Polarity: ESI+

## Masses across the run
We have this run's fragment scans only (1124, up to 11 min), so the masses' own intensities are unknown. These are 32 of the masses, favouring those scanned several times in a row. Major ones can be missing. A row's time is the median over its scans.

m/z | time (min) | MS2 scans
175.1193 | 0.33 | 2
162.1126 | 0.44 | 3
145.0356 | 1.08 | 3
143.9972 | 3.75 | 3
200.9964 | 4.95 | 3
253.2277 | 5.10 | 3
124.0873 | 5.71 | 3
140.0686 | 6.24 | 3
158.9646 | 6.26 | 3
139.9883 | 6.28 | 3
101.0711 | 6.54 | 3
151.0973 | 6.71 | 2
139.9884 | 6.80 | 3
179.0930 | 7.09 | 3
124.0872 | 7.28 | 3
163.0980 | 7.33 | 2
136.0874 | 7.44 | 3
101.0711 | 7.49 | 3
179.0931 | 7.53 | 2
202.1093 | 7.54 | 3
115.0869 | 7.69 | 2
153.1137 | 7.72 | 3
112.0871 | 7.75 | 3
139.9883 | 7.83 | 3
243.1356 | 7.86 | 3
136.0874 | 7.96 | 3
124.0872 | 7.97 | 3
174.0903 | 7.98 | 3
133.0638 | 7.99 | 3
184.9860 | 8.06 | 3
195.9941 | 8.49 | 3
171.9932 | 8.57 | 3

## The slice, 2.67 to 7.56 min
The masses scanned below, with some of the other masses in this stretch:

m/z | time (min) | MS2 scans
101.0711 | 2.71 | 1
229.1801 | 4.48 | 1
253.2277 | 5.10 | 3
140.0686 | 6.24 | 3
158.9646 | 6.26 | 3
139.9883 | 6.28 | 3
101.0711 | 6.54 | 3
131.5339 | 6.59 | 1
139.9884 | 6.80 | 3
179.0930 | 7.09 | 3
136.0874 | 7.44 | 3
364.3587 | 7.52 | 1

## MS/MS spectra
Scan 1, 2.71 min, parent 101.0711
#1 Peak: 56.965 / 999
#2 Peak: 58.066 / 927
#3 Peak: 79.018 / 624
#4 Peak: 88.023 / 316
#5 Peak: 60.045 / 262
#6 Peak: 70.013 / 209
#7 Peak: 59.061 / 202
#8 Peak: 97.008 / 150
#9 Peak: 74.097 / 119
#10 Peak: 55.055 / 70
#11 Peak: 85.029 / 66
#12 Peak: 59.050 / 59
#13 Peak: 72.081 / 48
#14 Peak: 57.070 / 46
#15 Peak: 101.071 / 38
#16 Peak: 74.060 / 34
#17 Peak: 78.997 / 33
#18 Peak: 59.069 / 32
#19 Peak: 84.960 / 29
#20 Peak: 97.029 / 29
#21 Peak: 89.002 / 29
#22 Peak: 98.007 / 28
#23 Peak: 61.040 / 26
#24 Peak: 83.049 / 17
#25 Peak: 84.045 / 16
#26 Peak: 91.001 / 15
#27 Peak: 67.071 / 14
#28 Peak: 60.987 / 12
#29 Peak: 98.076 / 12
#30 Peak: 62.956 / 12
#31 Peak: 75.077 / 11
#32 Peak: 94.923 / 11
Ion C4H9N2O+, likely [M+H]+ of C4H8N2O; structure open. Some main peaks are unassigned, so the spectrum may be mixed.

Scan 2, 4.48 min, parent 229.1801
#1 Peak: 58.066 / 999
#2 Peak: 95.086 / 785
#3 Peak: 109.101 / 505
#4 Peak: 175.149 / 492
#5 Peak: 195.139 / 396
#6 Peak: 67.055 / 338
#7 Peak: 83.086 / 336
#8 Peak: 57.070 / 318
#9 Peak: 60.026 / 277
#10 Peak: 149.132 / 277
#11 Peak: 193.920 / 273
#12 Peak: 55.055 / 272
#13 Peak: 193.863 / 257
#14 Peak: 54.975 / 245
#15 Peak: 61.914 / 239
Best ion formula, uncertain: C13H25O3+. Confidence 0.79.
Fragment ions: 195.139 = C12H19O2+; 175.149 = C13H19+ (3 H2O lost); 149.132 = C11H17+; 109.101 = C8H13+ (C5H12O3 lost); 95.086 = C7H11+ (C6H14O3 lost); 83.086 = C6H11+ (C7H14O3 lost); 67.055 = C5H7+ (C8H18O3 lost); 57.070 = C4H9+ (C9H16O3 lost); 55.055 = C4H7+ (C9H18O3 lost)

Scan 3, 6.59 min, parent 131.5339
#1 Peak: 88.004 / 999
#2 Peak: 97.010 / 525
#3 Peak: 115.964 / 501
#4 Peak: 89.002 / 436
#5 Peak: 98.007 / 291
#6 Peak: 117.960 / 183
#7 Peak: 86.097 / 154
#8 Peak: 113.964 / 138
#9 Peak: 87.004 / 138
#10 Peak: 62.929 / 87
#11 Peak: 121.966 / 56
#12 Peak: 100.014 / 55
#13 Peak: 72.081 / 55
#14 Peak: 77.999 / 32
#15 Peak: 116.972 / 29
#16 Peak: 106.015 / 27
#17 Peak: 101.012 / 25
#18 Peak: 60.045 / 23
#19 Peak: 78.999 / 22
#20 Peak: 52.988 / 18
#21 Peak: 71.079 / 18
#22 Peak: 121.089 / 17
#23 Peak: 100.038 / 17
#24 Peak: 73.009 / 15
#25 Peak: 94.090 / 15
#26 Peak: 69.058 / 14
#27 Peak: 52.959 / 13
No annotation.

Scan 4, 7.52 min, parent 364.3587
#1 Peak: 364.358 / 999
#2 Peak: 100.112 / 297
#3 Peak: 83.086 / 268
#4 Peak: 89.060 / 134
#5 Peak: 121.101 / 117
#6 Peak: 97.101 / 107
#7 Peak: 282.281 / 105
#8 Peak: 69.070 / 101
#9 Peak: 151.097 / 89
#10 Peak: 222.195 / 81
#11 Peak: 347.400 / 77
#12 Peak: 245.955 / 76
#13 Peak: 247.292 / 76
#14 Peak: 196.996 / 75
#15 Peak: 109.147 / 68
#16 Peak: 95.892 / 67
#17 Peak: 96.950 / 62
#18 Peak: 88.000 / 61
The ion is C24H46NO+. A better scan would help confirm this. Confidence 0.91.
Fragment ions: 364.358 = C24H46NO+ (precursor); 282.281 = C18H36NO+ (C6H10 lost); 121.101 = C9H13+; 100.112 = C6H14N+; 97.101 = C7H13+; 83.086 = C6H11+; 69.070 = C5H9+

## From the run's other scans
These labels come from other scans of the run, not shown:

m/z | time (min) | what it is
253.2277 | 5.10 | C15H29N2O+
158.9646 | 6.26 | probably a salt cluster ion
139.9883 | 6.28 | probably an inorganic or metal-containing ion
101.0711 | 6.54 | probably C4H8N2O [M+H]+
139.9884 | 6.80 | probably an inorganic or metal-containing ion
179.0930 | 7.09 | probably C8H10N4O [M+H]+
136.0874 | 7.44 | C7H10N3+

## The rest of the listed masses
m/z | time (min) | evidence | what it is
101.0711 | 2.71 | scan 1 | probably C4H8N2O [M+H]+ (the spectrum may be mixed)
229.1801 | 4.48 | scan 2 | tentatively C13H25O3+
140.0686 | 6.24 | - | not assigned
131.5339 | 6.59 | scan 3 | not assigned
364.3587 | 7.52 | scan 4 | probably C24H46NO+